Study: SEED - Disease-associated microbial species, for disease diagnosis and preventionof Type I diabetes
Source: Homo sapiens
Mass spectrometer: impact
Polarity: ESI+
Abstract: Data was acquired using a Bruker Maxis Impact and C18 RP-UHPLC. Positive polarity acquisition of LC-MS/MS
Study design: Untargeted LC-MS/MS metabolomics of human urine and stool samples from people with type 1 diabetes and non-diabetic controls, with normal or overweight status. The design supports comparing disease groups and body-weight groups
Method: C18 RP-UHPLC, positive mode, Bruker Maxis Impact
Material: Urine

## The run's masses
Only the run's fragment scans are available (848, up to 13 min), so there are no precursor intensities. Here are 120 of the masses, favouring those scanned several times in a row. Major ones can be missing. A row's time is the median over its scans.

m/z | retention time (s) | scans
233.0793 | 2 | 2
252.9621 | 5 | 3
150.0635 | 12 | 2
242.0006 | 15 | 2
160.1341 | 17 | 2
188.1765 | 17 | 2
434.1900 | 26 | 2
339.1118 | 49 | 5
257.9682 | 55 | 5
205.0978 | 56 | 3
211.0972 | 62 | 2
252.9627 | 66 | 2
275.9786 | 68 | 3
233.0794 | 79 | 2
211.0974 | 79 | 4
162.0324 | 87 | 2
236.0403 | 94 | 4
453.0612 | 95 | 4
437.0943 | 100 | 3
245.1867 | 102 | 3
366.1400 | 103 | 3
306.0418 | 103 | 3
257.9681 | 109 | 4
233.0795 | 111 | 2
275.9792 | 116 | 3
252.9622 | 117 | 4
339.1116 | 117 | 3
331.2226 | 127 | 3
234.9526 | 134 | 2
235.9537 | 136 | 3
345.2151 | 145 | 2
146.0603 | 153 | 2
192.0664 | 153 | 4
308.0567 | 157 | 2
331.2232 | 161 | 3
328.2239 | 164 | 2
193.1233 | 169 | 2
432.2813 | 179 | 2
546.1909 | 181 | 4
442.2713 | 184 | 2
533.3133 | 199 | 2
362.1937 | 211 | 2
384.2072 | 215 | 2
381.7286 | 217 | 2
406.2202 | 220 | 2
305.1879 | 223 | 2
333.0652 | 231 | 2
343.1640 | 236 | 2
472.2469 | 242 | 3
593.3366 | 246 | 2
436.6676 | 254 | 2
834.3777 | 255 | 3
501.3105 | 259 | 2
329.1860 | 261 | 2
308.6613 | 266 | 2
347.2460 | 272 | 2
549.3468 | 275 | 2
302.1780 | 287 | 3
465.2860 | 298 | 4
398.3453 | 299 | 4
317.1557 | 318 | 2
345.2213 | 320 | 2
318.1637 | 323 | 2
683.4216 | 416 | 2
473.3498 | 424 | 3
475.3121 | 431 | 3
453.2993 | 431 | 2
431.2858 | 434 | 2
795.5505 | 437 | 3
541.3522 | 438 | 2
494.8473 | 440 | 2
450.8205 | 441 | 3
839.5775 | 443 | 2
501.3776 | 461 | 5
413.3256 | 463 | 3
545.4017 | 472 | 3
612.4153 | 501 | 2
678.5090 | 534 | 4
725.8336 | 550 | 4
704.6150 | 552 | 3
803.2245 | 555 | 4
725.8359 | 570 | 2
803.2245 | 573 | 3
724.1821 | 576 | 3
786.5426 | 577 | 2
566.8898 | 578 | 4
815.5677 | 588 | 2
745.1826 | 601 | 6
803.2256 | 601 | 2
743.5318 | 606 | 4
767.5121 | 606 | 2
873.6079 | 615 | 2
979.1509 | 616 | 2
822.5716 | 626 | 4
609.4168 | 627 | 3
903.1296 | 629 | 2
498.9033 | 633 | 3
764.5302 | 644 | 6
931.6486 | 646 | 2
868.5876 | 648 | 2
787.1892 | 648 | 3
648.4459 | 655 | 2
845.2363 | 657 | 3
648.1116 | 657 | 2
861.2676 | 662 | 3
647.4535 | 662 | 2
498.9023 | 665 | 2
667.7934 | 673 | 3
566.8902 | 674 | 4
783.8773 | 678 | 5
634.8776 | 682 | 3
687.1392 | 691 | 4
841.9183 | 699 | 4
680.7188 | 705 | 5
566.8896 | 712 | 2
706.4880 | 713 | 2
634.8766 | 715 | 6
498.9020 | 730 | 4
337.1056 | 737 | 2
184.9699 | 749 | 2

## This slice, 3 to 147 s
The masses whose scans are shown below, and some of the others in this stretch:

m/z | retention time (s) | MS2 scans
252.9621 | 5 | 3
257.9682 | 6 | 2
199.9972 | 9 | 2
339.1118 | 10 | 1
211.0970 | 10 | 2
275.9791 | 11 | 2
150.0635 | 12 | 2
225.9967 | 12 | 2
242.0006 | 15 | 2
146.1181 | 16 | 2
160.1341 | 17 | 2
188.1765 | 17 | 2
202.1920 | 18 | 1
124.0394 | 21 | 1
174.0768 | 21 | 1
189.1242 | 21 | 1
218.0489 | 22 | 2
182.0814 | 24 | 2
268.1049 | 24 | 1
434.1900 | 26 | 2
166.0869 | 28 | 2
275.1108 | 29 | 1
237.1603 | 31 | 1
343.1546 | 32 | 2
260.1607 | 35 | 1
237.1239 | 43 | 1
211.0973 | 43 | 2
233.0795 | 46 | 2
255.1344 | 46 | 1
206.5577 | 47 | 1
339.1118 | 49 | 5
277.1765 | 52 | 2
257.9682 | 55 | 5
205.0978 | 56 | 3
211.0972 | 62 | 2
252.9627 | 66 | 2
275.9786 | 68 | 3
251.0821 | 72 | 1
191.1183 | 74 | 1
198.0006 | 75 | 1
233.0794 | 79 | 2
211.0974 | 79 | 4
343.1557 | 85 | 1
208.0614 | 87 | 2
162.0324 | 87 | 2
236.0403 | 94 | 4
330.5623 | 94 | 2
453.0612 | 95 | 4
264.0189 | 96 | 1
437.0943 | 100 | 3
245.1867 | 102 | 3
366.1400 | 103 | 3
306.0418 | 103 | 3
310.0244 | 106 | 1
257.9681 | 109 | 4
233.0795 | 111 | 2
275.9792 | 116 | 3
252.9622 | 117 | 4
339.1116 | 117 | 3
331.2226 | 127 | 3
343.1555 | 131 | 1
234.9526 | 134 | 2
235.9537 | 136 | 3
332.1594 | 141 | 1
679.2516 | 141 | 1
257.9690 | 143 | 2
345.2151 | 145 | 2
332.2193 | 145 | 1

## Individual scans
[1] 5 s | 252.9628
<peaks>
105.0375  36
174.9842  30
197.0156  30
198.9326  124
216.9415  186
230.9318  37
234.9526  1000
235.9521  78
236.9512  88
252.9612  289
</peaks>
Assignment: Likely inorganic or metal-containing ion. (p = 0.80)

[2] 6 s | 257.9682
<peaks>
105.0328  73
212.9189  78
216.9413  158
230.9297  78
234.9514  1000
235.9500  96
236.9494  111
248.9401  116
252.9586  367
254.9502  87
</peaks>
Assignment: Likely inorganic or metal-containing ion. (p = 0.80)

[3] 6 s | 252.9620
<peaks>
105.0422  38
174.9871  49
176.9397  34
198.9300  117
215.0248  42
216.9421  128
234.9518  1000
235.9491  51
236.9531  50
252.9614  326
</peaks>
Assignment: Likely inorganic or metal-containing ion. (p = 0.80)

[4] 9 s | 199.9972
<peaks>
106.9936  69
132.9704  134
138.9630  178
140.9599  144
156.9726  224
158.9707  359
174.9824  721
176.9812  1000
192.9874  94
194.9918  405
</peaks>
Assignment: Likely inorganic or metal-containing ion. (p = 0.80)

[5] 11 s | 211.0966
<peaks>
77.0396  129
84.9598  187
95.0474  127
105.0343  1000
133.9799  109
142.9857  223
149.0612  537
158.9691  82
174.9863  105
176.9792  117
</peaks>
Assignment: [M+H]+ of C11H14O4, probably 2-(2-Hydroxyethoxy)ethyl benzoate, O=C(OCCOCCO)c1ccccc1. (p = 0.72). Likely class: Benzene and substituted derivatives.
Chance of each structure for C11H14O4 [M+H]+: 2-(2-Hydroxyethoxy)ethyl benzoate, O=C(OCCOCCO)c1ccccc1 72% | something else 28%
Peak assignments: 77.0396 = C6H5+ phenyl | 95.0474 = C6H7O+ | 105.0343 = C7H5O+ benzoyl | 149.0612 = C9H9O2+ (piece *CCOC(=O)c1ccccc1)

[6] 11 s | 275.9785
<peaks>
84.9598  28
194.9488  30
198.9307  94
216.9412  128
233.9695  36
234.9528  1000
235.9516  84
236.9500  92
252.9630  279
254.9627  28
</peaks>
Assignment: Likely inorganic or metal-containing ion. (p = 0.80)

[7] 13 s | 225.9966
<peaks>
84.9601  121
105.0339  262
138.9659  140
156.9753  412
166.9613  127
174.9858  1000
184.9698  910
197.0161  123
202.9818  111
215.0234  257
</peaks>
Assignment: Likely inorganic or metal-containing ion. (p = 0.80)

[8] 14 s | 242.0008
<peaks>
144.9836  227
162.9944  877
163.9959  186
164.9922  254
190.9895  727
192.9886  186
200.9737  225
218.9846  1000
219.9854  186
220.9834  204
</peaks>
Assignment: Likely inorganic or metal-containing ion. (p = 0.80)

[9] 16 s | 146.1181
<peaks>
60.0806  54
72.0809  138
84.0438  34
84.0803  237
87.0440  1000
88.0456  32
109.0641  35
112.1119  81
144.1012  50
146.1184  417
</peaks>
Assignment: [M]+ of C7H16NO2; best candidate, uncertain: Acetylcholine, CC(=O)OCC[N+](C)(C)C. (p = 0.56).
Chance of each structure for C7H16NO2 [M]+: Acetylcholine, CC(=O)OCC[N+](C)(C)C 56% | Deoxycarnitine, C[N+](C)(C)CCCC(=O)O 9% | something else 35%
Peak assignments: 60.0806 = C3H10N+ | 72.0809 = C4H10N+ | 84.0803 = C5H10N+ | 87.0440 = C4H7O2+ | 146.1184 = C7H16NO2+ (precursor)

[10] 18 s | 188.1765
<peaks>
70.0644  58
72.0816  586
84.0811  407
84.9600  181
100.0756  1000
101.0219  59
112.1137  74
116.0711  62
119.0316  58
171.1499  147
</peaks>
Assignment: C9H21N3O, [M+H]+: N1-Acetylspermidine or an isomer (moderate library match). CC(=O)NCCCNCCCCN. Compound class: Organic acids and derivatives > Carboximidic acids and derivatives.
Peak assignments: 70.0644 = C4H8N+ | 72.0816 = C4H10N+ | 84.0811 = C5H10N+ | 100.0756 = C5H10NO+ | 112.1137 = C7H14N+ | 171.1499 = C9H19N2O+

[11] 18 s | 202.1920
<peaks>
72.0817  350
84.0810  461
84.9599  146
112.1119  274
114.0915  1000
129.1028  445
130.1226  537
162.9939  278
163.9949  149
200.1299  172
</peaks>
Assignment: Tentative composition C10H24N3O+. (p = 0.57).
Chance of each structure for C10H23N3O [M+H]+: N-[4-(4-aminobutylamino)butyl]acetamide, CC(=O)NCCCCNCCCCN 22% | N-[3-(4-aminobutylamino)propyl]propanamide, CCC(=O)NCCCNCCCCN (in silico) 3% | something else 75%
Peak assignments: 72.0817 = C4H10N+ | 84.0810 = C5H10N+ | 112.1119 = C7H14N+ | 114.0915 = C6H12NO+ | 129.1028 = C6H13N2O+ | 130.1226 = C7H16NO+

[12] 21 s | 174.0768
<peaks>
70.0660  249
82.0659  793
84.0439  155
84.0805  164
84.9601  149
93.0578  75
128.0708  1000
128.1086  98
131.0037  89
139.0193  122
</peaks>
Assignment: Ion C7H12NO4+, likely [M+H]+ of C7H11NO4; structure open. (p = 0.88). Likely class: Carboxylic acids and derivatives.
Peak assignments: 70.0660 = C4H8N+ | 82.0659 = C5H8N+ | 84.0439 = C4H6NO+ | 84.0805 = C5H10N+ | 128.0708 = C6H10NO2+

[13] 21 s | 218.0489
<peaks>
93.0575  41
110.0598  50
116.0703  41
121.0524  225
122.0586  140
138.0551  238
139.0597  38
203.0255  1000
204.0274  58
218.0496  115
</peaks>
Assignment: Ion C8H12NO4S+, likely [M+H]+ of C8H11NO4S; structure open. (p = 0.98).
Chance of each structure for C8H11NO4S [M+H]+: 4-amino-5-methoxy-2-methylbenzenesulfonic acid, COc1cc(S(=O)(=O)O)c(C)cc1N 28% | 4-methoxy-3-(methylamino)benzenesulfonic acid, CNc1cc(S(=O)(=O)O)ccc1OC 8% | something else 64%
Peak assignments: 110.0598 = C6H8NO+ | 116.0703 = C5H10NO2+ | 122.0586 = C7H8NO+ | 138.0551 = C7H8NO2+ | 218.0496 = C8H12NO4S+ (precursor)

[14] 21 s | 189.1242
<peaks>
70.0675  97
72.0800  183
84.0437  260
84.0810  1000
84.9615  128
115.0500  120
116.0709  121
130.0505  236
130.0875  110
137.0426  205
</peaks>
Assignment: Ion C8H17N2O3+, likely [M+H]+ of C8H16N2O3; structure open. (p = 0.89). Likely class: Carboxylic acids and derivatives.
Chance of each structure for C8H16N2O3 [M+H]+: N-alpha-acetyllysine, CC(=O)NC(CCCCN)C(=O)O 14% | something else 86%
Peak assignments: 72.0800 = C4H10N+ | 84.0437 = C4H6NO+ | 84.0810 = C5H10N+ | 115.0500 = C4H7N2O2+ | 116.0709 = C5H10NO2+ | 130.0505 = C5H8NO3+ | 130.0875 = C6H12NO2+

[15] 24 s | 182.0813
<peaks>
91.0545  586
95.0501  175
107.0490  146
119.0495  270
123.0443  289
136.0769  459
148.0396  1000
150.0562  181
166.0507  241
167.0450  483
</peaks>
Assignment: Ion C9H12NO3+, likely [M+H]+ of C9H11NO3; structure open. A better scan would help confirm this. (p = 0.90).
Peak assignments: 91.0545 = C7H7+ | 95.0501 = C6H7O+ | 107.0490 = C7H7O+ | 119.0495 = C8H7O+ | 123.0443 = C7H7O2+ | 136.0769 = C8H10NO+ | 148.0396 = C8H6NO2+ | 150.0562 = C8H8NO2+ | 166.0507 = C8H8NO3+

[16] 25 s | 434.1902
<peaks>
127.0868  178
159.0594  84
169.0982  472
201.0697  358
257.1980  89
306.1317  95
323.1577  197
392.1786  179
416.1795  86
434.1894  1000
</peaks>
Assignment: Ion C17H32N5O4S2+, likely [M+H]+ of C17H31N5O4S2; structure open. A better scan would help confirm this. (p = 0.81).
Peak assignments: 127.0868 = C6H11N2O+ | 159.0594 = C6H11N2OS+ | 169.0982 = C8H13N2O2+ | 257.1980 = C12H25N4O2+ | 306.1317 = C12H24N3O2S2+ | 392.1786 = C15H30N5O3S2+ | 416.1795 = C17H30N5O3S2+ | 434.1894 = C17H32N5O4S2+ (precursor)

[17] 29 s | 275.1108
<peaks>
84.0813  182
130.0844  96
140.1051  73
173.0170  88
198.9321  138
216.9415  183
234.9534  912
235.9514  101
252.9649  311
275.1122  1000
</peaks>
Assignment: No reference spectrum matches. No confident formula. Fragments with one fitting formula: 84.0813 C5H10N+.

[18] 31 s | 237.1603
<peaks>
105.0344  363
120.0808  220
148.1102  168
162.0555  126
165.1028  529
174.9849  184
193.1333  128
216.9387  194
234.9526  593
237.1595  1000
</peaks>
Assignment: Tentative composition C13H21N2O2+.

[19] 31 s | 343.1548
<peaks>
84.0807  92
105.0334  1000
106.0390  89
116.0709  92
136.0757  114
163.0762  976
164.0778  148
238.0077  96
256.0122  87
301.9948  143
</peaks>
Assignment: Tentatively Di(propylene glycol) dibenzoate, CC(COCC(C)OC(=O)c1ccccc1)OC(=O)c1ccccc1 or a related isomer (C20H22O5, [M+H]+). (p = 0.58). Likely class: Benzene and substituted derivatives.
Chance of each structure for C20H22O5 [M+H]+: Di(propylene glycol) dibenzoate, CC(COCC(C)OC(=O)c1ccccc1)OC(=O)c1ccccc1 44% | 2-(2-benzoyloxypropoxy)propyl benzoate, CC(COC(=O)c1ccccc1)OCC(C)OC(=O)c1ccccc1 24% | 3-(3-benzoyloxypropoxy)propyl benzoate, O=C(OCCCOCCCOC(=O)c1ccccc1)c1ccccc1 12% | 3-(2-benzoyloxypropoxy)propyl benzoate, CC(COCCCOC(=O)c1ccccc1)OC(=O)c1ccccc1 4% | something else 16%
Peak assignments: 105.0334 = C7H5O+ | 163.0762 = C10H11O2+

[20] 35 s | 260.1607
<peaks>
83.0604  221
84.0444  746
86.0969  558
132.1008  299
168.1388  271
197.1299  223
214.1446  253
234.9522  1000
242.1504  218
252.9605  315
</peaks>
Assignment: Ion C11H22N3O4+, likely [M+H]+ of C11H21N3O4; structure open. A better scan would help confirm this. (p = 0.87).
Peak assignments: 83.0604 = C4H7N2+ | 84.0444 = C4H6NO+ | 86.0969 = C5H12N+ | 132.1008 = C6H14NO2+ | 168.1388 = C10H18NO+ | 197.1299 = C10H17N2O2+ | 242.1504 = C11H20N3O3+

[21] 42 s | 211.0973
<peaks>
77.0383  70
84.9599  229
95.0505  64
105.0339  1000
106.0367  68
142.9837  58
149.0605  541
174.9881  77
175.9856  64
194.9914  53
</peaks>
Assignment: [M+H]+ of C11H14O4; best candidate, uncertain: 2-(2-Hydroxyethoxy)ethyl benzoate, O=C(OCCOCCO)c1ccccc1. (p = 0.68). Likely class: Benzene and substituted derivatives. A better scan would help confirm this.
Chance of each structure for C11H14O4 [M+H]+: 2-(2-Hydroxyethoxy)ethyl benzoate, O=C(OCCOCCO)c1ccccc1 68% | something else 32%
Peak assignments: 77.0383 = C6H5+ | 95.0505 = C6H7O+ | 105.0339 = C7H5O+ | 149.0605 = C9H9O2+

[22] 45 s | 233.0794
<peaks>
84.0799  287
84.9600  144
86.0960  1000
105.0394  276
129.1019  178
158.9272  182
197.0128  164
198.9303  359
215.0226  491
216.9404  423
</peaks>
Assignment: Appears at about the same time as scan 21, and together they fit one molecule, C11H14O4, as [M+H]+ there and [M+Na]+ here. Without that clue: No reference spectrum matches. No confident formula. Fragments with one fitting formula: 86.0960 C5H12N+, 84.0799 C5H10N+.

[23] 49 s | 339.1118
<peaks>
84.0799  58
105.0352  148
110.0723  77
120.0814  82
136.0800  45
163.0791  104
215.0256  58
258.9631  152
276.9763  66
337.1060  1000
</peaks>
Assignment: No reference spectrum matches. No confident formula. Losses from the precursor: C6H8O6 to 163.0791. Fragments with one fitting formula: 84.0799 C5H10N+.

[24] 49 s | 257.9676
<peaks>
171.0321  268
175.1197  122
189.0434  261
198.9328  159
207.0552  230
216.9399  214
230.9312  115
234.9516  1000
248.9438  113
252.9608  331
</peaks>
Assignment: Likely inorganic or metal-containing ion. A better scan would help confirm this. (p = 0.76)

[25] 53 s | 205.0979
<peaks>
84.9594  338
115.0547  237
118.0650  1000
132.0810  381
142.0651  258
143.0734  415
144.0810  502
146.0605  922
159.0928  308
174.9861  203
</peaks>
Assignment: Ion C11H13N2O2+, likely [M+H]+ of C11H12N2O2; structure open. (p = 0.79).
Chance of each structure for C11H12N2O2 [M+H]+: Tryptophan, NC(Cc1c[nH]c2ccccc12)C(=O)O 21% | something else 79%
Peak assignments: 115.0547 = C9H7+ | 118.0650 = C8H8N+ | 132.0810 = C9H10N+ | 142.0651 = C10H8N+ | 144.0810 = C10H10N+ | 146.0605 = C9H8NO+ | 159.0928 = C10H11N2+

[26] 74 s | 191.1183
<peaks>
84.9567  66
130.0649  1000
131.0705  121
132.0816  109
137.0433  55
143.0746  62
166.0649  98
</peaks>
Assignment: Tentative composition C11H15N2O+. (p = 0.68). Likely class: Indoles and derivatives.
Peak assignments: 130.0649 = C9H8N+ | 132.0816 = C9H10N+

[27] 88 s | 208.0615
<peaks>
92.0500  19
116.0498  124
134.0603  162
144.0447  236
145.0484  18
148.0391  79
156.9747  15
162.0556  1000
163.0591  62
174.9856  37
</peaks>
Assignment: Ion C10H10NO4+, likely [M+H]+ of C10H9NO4; structure open. (p = 1.00). Likely class: Indoles and derivatives.
Chance of each structure for C10H9NO4 [M+H]+: 2-(7-hydroxy-2-oxo-1,3-dihydroindol-3-yl)acetic acid, O=C(O)CC1C(=O)Nc2c(O)cccc21 14% | 2-(6-hydroxy-2-oxo-1,3-dihydroindol-3-yl)acetic acid, O=C(O)CC1C(=O)Nc2cc(O)ccc21 5% | 2-(5-hydroxy-2-oxo-1,3-dihydroindol-3-yl)acetic acid, O=C(O)CC1C(=O)Nc2ccc(O)cc21 (in silico) 3% | something else 78%
Peak assignments: 116.0498 = C8H6N+ | 134.0603 = C8H8NO+ | 144.0447 = C9H6NO+ | 148.0391 = C8H6NO2+ | 162.0556 = C9H8NO2+

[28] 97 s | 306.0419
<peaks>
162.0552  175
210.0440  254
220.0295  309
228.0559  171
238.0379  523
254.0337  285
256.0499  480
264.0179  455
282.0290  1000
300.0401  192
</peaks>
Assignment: Likely metal adduct ion. (p = 0.58)

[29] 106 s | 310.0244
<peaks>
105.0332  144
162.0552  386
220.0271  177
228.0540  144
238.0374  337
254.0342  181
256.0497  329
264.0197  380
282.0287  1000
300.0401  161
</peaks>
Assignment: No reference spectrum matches. Candidate ion formulas, none certain: C11H14KNO5P+, score 0.09. Losses from the precursor: CO to 282.0287, CH2O2 to 264.0197.

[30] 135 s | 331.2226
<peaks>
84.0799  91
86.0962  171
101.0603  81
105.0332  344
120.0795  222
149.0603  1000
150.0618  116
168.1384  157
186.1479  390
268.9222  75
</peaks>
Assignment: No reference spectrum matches. Candidate ion formulas, none certain: C16H31N2O5+, score 0.68. If right, neutral C16H30N2O5, [M+H]+. Assuming C16H31N2O5+: assigned ions: 186.1479 C10H20NO2+, 168.1384 C10H18NO+, 149.0603 C9H9O2+, 120.0795 C8H10N+, 105.0332 C7H5O+, 101.0603 C5H9O2+, 86.0962 C5H12N+, 84.0799 C5H10N+.

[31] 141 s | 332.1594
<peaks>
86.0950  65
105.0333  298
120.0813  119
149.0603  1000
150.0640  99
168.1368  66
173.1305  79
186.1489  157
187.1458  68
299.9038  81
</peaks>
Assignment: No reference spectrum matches. Candidate ion formulas, none certain: C17H22N3O4+, score 0.50. If right, neutral C17H21N3O4, [M+H]+. Assuming C17H22N3O4+: fragment formulas: 173.1305 C8H17N2O2+, 168.1368 C10H18NO+, 149.0603 C9H9O2+, 120.0813 C8H10N+, 105.0333 C7H5O+, 86.0950 C5H12N+.

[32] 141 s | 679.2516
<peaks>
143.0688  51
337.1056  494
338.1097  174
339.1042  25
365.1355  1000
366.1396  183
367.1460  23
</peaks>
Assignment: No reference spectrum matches. Candidate ion formulas, none certain: C40H39O10+, score 0.14.

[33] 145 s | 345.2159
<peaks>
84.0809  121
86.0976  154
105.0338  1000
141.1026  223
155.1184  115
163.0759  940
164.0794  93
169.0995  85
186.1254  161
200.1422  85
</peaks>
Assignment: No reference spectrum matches. Candidate ion formulas, none certain: C20H29N2O3+, score 0.17. Fragments with one fitting formula: 86.0976 C5H12N+, 84.0809 C5H10N+.

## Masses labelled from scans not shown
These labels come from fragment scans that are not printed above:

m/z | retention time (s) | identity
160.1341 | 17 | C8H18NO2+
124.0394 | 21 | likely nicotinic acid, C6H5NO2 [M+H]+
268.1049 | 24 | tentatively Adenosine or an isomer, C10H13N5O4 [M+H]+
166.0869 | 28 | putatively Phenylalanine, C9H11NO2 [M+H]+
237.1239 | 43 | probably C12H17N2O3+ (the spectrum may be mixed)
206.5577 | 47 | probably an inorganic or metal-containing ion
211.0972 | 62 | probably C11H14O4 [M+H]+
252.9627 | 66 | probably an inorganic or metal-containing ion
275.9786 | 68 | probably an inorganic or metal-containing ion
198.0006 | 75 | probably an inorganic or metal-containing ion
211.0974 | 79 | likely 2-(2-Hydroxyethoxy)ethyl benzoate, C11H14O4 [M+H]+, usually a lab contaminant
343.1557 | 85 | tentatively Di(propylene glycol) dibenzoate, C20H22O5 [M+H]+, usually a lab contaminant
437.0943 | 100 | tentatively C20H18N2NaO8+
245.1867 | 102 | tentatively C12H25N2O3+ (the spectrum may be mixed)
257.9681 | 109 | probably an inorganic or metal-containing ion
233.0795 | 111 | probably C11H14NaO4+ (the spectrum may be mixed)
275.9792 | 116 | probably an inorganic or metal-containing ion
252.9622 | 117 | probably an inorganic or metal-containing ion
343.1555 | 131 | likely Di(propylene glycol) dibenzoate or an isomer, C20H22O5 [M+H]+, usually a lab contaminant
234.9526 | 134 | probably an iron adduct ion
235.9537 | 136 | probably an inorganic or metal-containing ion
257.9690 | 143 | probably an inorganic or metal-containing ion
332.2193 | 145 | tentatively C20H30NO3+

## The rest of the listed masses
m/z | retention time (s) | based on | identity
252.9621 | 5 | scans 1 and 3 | probably an inorganic or metal-containing ion
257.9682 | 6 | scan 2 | probably an inorganic or metal-containing ion
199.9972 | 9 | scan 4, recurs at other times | probably an inorganic or metal-containing ion (perhaps background, or a peak's tail)
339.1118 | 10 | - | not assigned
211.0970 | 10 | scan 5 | likely 2-(2-Hydroxyethoxy)ethyl benzoate, C11H14O4 [M+H]+, usually a lab contaminant
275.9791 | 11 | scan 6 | probably an inorganic or metal-containing ion
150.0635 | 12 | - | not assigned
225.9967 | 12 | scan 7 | probably an inorganic or metal-containing ion
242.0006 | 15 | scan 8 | probably an inorganic or metal-containing ion
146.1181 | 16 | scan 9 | tentatively Acetylcholine, C7H16NO2 [M]+
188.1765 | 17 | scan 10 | tentatively N1-Acetylspermidine or an isomer, C9H21N3O [M+H]+
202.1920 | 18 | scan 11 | tentatively C10H24N3O+
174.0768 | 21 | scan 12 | probably C7H11NO4 [M+H]+
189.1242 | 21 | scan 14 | probably C8H16N2O3 [M+H]+
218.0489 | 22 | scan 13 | probably C8H11NO4S [M+H]+
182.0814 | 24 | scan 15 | probably C9H11NO3 [M+H]+
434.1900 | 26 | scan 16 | probably C17H31N5O4S2 [M+H]+
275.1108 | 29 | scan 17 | not assigned
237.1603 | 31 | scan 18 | tentatively C13H21N2O2+
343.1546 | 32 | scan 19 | tentatively Di(propylene glycol) dibenzoate or an isomer, C20H22O5 [M+H]+, usually a lab contaminant
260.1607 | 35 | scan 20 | probably C11H21N3O4 [M+H]+
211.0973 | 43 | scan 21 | tentatively 2-(2-Hydroxyethoxy)ethyl benzoate, C11H14O4 [M+H]+, usually a lab contaminant
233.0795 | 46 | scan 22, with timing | probably [M+Na]+ of the molecule that gives 211.0973 (tentatively 2-(2-Hydroxyethoxy)ethyl benzoate), usually a lab contaminant
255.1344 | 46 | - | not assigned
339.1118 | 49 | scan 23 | not assigned
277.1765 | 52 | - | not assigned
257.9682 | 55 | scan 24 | probably an inorganic or metal-containing ion
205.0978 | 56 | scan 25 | probably C11H12N2O2 [M+H]+
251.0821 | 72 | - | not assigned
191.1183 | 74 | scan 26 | tentatively C11H15N2O+
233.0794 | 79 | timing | probably [M+Na]+ of the molecule that gives 211.0974 (likely 2-(2-Hydroxyethoxy)ethyl benzoate), usually a lab contaminant
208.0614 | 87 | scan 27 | probably C10H9NO4 [M+H]+
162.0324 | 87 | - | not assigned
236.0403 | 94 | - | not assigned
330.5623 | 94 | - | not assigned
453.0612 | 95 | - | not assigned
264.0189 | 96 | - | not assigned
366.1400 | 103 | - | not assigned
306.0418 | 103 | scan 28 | probably a metal adduct ion
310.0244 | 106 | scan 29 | not assigned
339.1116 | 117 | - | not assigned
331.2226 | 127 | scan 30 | not assigned
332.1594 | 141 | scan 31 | not assigned
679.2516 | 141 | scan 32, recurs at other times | not assigned (perhaps background, or a peak's tail)
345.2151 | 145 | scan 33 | not assigned

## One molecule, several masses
- At 43 s, 2 masses probably come from one molecule, tentatively 2-(2-Hydroxyethoxy)ethyl benzoate (C11H14O4), usually a lab contaminant: 211.0973 [M+H]+ and 233.0795 [M+Na]+.
- At 79 s, 2 masses probably come from one molecule, likely 2-(2-Hydroxyethoxy)ethyl benzoate (C11H14O4), usually a lab contaminant: 211.0974 [M+H]+ and 233.0794 [M+Na]+.